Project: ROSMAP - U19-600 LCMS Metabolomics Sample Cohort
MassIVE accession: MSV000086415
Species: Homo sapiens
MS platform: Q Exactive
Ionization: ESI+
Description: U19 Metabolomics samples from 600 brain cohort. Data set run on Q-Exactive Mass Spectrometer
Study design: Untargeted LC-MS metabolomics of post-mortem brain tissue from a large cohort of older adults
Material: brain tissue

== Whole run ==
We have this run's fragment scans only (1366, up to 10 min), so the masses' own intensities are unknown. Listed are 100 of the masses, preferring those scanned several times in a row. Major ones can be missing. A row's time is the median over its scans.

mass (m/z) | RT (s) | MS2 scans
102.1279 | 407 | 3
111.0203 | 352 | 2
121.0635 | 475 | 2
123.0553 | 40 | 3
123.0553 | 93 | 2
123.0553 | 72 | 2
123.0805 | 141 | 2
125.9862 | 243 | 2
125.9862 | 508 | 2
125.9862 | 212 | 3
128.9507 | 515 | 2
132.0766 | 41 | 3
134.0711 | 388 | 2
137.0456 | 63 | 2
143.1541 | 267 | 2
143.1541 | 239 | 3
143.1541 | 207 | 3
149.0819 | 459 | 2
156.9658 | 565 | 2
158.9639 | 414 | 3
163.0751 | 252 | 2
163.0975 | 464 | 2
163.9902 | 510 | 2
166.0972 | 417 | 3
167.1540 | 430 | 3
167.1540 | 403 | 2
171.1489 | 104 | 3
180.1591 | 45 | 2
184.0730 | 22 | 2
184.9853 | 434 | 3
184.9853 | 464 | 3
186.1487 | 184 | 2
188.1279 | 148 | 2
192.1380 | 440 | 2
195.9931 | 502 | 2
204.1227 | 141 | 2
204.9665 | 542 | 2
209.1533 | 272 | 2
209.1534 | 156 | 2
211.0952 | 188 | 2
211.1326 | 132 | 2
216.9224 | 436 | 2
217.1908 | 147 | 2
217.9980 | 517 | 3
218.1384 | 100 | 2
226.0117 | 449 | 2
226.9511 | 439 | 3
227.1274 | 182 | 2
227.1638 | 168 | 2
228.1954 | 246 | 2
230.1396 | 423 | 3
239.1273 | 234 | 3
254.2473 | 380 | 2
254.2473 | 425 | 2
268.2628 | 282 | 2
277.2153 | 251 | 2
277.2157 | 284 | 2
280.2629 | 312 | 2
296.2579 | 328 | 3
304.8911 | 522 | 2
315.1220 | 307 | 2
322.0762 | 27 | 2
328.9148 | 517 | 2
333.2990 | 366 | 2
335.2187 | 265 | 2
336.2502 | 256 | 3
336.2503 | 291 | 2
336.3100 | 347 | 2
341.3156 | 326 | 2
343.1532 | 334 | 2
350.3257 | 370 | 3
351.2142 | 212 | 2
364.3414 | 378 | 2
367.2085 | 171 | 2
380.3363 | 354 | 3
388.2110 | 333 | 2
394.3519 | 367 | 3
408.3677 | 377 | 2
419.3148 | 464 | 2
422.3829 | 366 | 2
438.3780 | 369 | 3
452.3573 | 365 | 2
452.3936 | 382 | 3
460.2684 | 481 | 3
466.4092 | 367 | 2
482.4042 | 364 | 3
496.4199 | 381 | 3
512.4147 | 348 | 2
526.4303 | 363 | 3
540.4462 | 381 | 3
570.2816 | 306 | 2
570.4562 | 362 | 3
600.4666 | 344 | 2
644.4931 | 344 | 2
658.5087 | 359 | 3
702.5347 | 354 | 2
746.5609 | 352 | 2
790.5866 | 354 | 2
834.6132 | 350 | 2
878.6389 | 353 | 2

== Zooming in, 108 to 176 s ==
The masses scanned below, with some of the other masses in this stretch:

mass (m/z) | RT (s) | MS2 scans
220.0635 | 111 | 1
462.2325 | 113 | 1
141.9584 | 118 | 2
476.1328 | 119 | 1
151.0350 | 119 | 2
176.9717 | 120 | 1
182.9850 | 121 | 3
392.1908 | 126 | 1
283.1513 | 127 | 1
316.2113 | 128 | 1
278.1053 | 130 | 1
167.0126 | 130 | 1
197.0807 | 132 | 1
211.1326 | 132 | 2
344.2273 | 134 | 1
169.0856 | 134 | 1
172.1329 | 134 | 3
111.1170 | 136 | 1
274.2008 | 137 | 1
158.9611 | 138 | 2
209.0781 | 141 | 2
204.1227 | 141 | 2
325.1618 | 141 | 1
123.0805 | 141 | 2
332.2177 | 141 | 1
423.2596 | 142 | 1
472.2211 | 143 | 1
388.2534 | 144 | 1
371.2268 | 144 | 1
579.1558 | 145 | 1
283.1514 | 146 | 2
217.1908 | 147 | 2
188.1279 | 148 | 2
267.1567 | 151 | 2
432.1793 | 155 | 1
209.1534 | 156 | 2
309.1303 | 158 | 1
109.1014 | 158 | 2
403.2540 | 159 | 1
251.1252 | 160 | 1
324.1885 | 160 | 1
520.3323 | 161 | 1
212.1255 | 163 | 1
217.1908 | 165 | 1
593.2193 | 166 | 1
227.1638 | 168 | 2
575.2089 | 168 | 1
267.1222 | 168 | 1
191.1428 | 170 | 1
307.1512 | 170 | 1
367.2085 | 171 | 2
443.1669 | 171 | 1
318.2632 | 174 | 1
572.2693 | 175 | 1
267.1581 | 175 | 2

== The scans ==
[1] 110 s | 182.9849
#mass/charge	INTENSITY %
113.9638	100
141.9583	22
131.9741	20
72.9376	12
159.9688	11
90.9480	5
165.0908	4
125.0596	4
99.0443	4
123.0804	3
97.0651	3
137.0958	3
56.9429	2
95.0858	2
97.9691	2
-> Reads as inorganic or metal-containing ion. Confidence 0.80.

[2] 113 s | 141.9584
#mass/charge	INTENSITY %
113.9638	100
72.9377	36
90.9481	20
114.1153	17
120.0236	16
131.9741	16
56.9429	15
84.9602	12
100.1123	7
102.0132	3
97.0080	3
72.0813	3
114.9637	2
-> Reads as inorganic or metal-containing ion. Confidence 0.80.

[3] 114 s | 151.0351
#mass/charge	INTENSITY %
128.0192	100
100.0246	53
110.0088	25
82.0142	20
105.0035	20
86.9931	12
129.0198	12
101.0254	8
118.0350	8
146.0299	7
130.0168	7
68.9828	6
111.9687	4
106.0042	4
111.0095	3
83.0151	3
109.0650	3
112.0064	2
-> Likely magnesium adduct ion: MgC5H7N2O2+. Confidence 0.79.

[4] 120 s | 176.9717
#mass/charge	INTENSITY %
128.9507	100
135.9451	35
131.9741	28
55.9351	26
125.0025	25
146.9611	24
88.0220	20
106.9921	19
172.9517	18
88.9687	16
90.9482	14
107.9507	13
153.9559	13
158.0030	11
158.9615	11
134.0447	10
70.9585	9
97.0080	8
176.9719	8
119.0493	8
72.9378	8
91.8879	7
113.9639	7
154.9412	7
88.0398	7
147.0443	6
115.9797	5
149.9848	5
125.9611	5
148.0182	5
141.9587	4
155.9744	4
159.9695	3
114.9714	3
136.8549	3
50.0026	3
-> Reads as inorganic or metal-containing ion. Confidence 0.80.

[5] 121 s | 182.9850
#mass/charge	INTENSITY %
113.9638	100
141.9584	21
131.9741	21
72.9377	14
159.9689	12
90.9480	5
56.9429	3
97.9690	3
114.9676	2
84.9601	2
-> Reads as inorganic or metal-containing ion. Confidence 0.80.

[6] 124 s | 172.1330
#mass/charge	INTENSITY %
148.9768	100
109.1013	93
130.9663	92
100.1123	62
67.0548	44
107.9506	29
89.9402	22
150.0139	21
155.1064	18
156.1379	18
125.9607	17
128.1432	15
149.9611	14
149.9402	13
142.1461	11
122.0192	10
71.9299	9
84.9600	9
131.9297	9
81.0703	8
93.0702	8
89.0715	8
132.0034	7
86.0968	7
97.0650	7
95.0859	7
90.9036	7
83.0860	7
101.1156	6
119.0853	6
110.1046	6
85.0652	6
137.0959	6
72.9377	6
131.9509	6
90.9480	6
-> Composition C9H18NO2+; not identified further. Much of the strong signal is not assigned to this ion.

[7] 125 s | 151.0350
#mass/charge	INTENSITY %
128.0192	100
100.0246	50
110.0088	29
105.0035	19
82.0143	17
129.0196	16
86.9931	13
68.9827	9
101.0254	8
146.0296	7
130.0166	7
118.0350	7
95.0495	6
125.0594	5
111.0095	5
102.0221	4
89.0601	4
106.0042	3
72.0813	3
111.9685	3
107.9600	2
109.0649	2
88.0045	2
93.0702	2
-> Likely magnesium adduct ion: MgC5H7N2O2+. Confidence 0.79.

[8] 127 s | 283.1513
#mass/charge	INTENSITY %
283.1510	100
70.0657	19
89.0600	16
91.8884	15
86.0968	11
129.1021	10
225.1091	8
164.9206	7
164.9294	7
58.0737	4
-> Fragments with one fitting formula: 129.1021 C6H13N2O+, 89.0600 C4H9O2+, 86.0968 C5H12N+. No formula scored well. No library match.

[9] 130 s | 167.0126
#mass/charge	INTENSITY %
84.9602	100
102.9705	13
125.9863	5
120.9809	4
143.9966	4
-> Reads as inorganic or metal-containing ion. Confidence 0.80.

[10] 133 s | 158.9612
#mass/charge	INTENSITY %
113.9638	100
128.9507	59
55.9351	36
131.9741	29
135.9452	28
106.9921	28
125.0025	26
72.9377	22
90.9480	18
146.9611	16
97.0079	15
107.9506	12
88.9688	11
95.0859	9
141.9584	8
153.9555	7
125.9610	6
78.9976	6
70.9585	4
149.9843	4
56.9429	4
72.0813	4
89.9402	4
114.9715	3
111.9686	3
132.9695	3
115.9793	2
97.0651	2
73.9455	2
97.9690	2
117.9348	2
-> Reads as inorganic or metal-containing ion. Confidence 0.80.

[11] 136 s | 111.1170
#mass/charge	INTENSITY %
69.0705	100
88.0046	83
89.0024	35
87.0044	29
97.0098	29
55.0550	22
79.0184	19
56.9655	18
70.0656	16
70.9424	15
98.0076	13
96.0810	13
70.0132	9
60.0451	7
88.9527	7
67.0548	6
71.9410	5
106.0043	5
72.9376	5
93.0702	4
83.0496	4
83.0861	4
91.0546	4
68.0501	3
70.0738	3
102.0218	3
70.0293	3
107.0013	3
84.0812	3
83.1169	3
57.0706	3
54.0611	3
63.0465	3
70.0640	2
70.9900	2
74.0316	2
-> Mass differences fit C3H6 to 69.0705, C4H8 to 55.0550. No formula scored well. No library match.

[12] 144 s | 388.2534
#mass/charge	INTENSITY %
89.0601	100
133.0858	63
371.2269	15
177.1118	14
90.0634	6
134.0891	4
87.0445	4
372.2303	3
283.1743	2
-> Likely Octaethylene glycol, OCCOCCOCCOCCOCCOCCOCCOCCO (C16H34O9, [M+NH4]+). Confidence 0.90. Likely class: Organooxygen compounds.
Peaks: 89.0601: C4H9O2+ (piece *CCOCCO); 133.0858: C6H13O3+ (piece *CCOCCOCCO); 177.1118: C8H17O4+ (piece *CCOCCOCCOCCO); 371.2269: C16H35O9+ (NH3 lost)
Candidates for C16H34O9 [M+NH4]+, with the chance of each: Octaethylene glycol, OCCOCCOCCOCCOCCOCCOCCOCCO, p=90%; none of these, p=10%

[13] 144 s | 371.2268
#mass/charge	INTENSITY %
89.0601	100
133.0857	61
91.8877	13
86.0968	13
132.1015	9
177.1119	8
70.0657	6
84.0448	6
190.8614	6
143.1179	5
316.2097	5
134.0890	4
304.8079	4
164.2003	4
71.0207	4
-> Comes out with scan 12, and the two masses fit one molecule, C16H34O9, as [M+NH4]+ there and [M+H]+ here. Without that clue: Fragments with one fitting formula: 143.1179 C7H15N2O+, 133.0857 C6H13O3+, 89.0601 C4H9O2+, 86.0968 C5H12N+, 84.0448 C4H6NO+. No formula scored well. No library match.

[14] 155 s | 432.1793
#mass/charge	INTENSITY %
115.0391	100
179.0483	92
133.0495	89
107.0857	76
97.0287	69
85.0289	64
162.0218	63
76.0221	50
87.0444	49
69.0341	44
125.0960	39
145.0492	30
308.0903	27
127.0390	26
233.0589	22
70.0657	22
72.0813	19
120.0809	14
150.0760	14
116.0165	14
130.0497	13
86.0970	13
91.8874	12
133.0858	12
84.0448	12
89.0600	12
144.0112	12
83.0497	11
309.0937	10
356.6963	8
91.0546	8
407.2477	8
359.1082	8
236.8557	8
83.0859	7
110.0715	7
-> Best ion formula, uncertain: C18H30N3O7S+. The call may need more than this one scan. Confidence 0.51.
Peaks: 69.0341: C4H5O+; 70.0657: C4H8N+; 72.0813: C4H10N+; 76.0221: C2H6NS+; 83.0497: C5H7O+; 83.0859: C6H11+; 84.0448: C4H6NO+; 85.0289: C4H5O2+; 86.0970: C5H12N+; 87.0444: C4H7O2+; 89.0600: C4H9O2+; 91.0546: C7H7+; 97.0287: C5H5O2+; 107.0857: C8H11+; 110.0715: C5H8N3+; 115.0391: C5H7O3+; 116.0165: C4H6NOS+; 120.0809: C8H10N+; 125.0960: C8H13O+; 127.0390: C6H7O3+; 130.0497: C5H8NO3+; 133.0495: C5H9O4+; 133.0858: C6H13O3+; 144.0112: C5H6NO2S+; 145.0492: C6H9O4+; 150.0760: C5H12NO4+; 162.0218: C5H8NO3S+; 179.0483: C5H11N2O3S+; 233.0589: C8H13N2O4S+ (C10H17NO3 lost)

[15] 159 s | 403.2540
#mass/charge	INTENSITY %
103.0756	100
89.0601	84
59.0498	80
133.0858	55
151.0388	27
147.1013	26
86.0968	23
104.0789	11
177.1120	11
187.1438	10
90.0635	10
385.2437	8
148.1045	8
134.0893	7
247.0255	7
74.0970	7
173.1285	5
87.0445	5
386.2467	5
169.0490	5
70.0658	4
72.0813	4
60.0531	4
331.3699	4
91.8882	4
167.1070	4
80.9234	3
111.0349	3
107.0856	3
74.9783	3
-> Fragments with one fitting formula: 173.1285 C8H17N2O2+, 151.0388 C8H7O3+, 147.1013 C7H15O3+, 133.0858 C6H13O3+, 103.0756 C5H11O2+, 89.0601 C4H9O2+, 87.0445 C4H7O2+, 86.0968 C5H12N+, 74.0970 C4H12N+. No formula scored well. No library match.

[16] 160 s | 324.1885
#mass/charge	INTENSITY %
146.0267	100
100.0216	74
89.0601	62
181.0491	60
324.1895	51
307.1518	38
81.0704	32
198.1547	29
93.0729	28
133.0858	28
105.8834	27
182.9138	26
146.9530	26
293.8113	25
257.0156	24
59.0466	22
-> Best ion formula, uncertain: C14H27N3NaO4+. Another ion of the same compound would help confirm this.

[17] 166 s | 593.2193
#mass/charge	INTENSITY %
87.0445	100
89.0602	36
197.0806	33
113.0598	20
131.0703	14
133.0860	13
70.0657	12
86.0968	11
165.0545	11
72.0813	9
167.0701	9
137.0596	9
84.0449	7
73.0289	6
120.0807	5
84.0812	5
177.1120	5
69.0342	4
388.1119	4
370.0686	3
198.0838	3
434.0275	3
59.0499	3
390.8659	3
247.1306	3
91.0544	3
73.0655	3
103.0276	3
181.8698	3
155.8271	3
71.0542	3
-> Fragments with one fitting formula: 133.0860 C6H13O3+, 131.0703 C6H11O3+, 120.0807 C8H10N+, 113.0598 C6H9O2+, 89.0602 C4H9O2+, 87.0445 C4H7O2+, 86.0968 C5H12N+, 84.0449 C4H6NO+, 73.0289 C3H5O2+, 72.0813 C4H10N+. Ranked ion formulas (unconfirmed): C24H37N2O15+ 0.20. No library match.

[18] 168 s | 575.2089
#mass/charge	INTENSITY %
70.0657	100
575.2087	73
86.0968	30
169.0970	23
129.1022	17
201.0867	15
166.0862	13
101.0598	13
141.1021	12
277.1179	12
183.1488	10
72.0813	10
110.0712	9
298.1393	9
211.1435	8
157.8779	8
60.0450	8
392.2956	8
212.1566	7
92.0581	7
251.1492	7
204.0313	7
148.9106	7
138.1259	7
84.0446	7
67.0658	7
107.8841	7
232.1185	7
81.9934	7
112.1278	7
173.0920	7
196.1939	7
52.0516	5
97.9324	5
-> Fragments with one fitting formula: 173.0920 C7H13N2O3+, 169.0970 C8H13N2O2+, 141.1021 C7H13N2O+, 129.1022 C6H13N2O+, 110.0712 C5H8N3+, 101.0598 C5H9O2+, 86.0968 C5H12N+, 84.0446 C4H6NO+, 72.0813 C4H10N+. No formula scored well. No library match.

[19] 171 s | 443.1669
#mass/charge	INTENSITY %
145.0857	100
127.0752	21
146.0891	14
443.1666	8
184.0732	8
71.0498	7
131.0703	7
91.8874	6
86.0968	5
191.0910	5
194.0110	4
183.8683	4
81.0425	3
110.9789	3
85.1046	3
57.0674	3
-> Likely Lyoniresinol, COc1cc(C2c3c(cc(OC)c(O)c3OC)CC(CO)C2CO)cc(OC)c1O (C22H28O8, [M+Na]+). Another ion of the same compound would help confirm this. Confidence 0.72.
Peaks: 71.0498: C4H7O+; 127.0752: C7H11O2+; 131.0703: C6H11O3+; 145.0857: C7H13O3+; 191.0910: C8H15O5+; 443.1666: C22H28NaO8+ (precursor)

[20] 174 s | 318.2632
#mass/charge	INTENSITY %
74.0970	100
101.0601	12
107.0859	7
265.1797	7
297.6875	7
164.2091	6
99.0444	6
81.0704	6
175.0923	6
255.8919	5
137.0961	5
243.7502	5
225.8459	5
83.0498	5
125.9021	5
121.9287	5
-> Best ion formula, uncertain: C17H36NO4+. Confidence 0.69.
Peaks: 74.0970: C4H12N+; 81.0704: C6H9+; 83.0498: C5H7O+; 99.0444: C5H7O2+; 101.0601: C5H9O2+; 107.0859: C8H11+; 137.0961: C9H13O+

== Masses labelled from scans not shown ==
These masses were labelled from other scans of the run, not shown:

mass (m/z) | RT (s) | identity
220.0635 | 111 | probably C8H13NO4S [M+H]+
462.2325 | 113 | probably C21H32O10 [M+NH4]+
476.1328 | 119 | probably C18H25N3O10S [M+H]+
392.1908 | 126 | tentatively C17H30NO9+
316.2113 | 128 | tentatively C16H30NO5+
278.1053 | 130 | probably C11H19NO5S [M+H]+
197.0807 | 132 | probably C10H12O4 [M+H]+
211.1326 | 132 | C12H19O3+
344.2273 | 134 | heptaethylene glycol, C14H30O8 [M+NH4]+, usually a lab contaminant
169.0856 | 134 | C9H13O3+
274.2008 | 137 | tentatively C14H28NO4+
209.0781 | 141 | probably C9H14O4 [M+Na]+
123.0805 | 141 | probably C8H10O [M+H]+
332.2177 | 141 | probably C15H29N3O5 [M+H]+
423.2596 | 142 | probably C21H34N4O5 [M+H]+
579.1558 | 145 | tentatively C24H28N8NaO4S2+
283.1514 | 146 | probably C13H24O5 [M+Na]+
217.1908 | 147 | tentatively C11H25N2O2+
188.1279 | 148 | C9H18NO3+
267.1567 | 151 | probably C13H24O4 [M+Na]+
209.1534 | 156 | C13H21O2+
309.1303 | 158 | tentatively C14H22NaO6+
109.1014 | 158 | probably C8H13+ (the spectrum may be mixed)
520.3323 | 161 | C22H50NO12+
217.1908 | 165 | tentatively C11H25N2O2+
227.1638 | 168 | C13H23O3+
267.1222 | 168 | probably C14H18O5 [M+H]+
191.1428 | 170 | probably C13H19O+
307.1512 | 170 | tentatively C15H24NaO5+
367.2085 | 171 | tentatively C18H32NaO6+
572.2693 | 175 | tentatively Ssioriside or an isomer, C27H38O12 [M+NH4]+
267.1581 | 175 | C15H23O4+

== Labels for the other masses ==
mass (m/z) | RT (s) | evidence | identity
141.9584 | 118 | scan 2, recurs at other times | probably an inorganic or metal-containing ion (perhaps background, or a peak's tail)
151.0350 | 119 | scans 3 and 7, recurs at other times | probably a magnesium adduct ion (perhaps background, or a peak's tail)
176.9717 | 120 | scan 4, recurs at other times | probably an inorganic or metal-containing ion (perhaps background, or a peak's tail)
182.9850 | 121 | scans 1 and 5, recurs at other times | probably an inorganic or metal-containing ion (perhaps background, or a peak's tail)
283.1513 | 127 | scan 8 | unlabelled
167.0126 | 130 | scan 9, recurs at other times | probably an inorganic or metal-containing ion (perhaps background, or a peak's tail)
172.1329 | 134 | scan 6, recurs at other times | probably C9H18NO2+ (the spectrum may be mixed) (perhaps background, or a peak's tail)
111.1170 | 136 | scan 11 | unlabelled
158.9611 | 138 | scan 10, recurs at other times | probably an inorganic or metal-containing ion (perhaps background, or a peak's tail)
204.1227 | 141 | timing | probably [M+NH4]+ of the molecule that gives 209.0781 (C9H14O4)
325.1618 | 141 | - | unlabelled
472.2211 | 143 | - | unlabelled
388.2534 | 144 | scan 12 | likely Octaethylene glycol, C16H34O9 [M+NH4]+, usually a lab contaminant
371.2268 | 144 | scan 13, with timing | probably [M+H]+ of the molecule that gives 388.2534 (likely Octaethylene glycol), usually a lab contaminant
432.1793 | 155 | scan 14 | tentatively C18H30N3O7S+
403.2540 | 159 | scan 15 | unlabelled
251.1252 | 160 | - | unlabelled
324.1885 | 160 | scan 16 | tentatively C14H27N3NaO4+
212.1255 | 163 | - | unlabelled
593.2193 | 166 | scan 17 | unlabelled
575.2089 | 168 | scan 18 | unlabelled
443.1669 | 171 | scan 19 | likely Lyoniresinol, C22H28O8 [M+Na]+
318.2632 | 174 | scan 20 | tentatively C17H36NO4+

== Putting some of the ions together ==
- At 141 s, 2 masses probably come from one molecule, C9H14O4: 209.0781 [M+Na]+ and 204.1227 [M+NH4]+.
- At 144 s, 2 masses probably come from one molecule, likely Octaethylene glycol (C16H34O9), usually a lab contaminant: 388.2534 [M+NH4]+ and 371.2268 [M+H]+.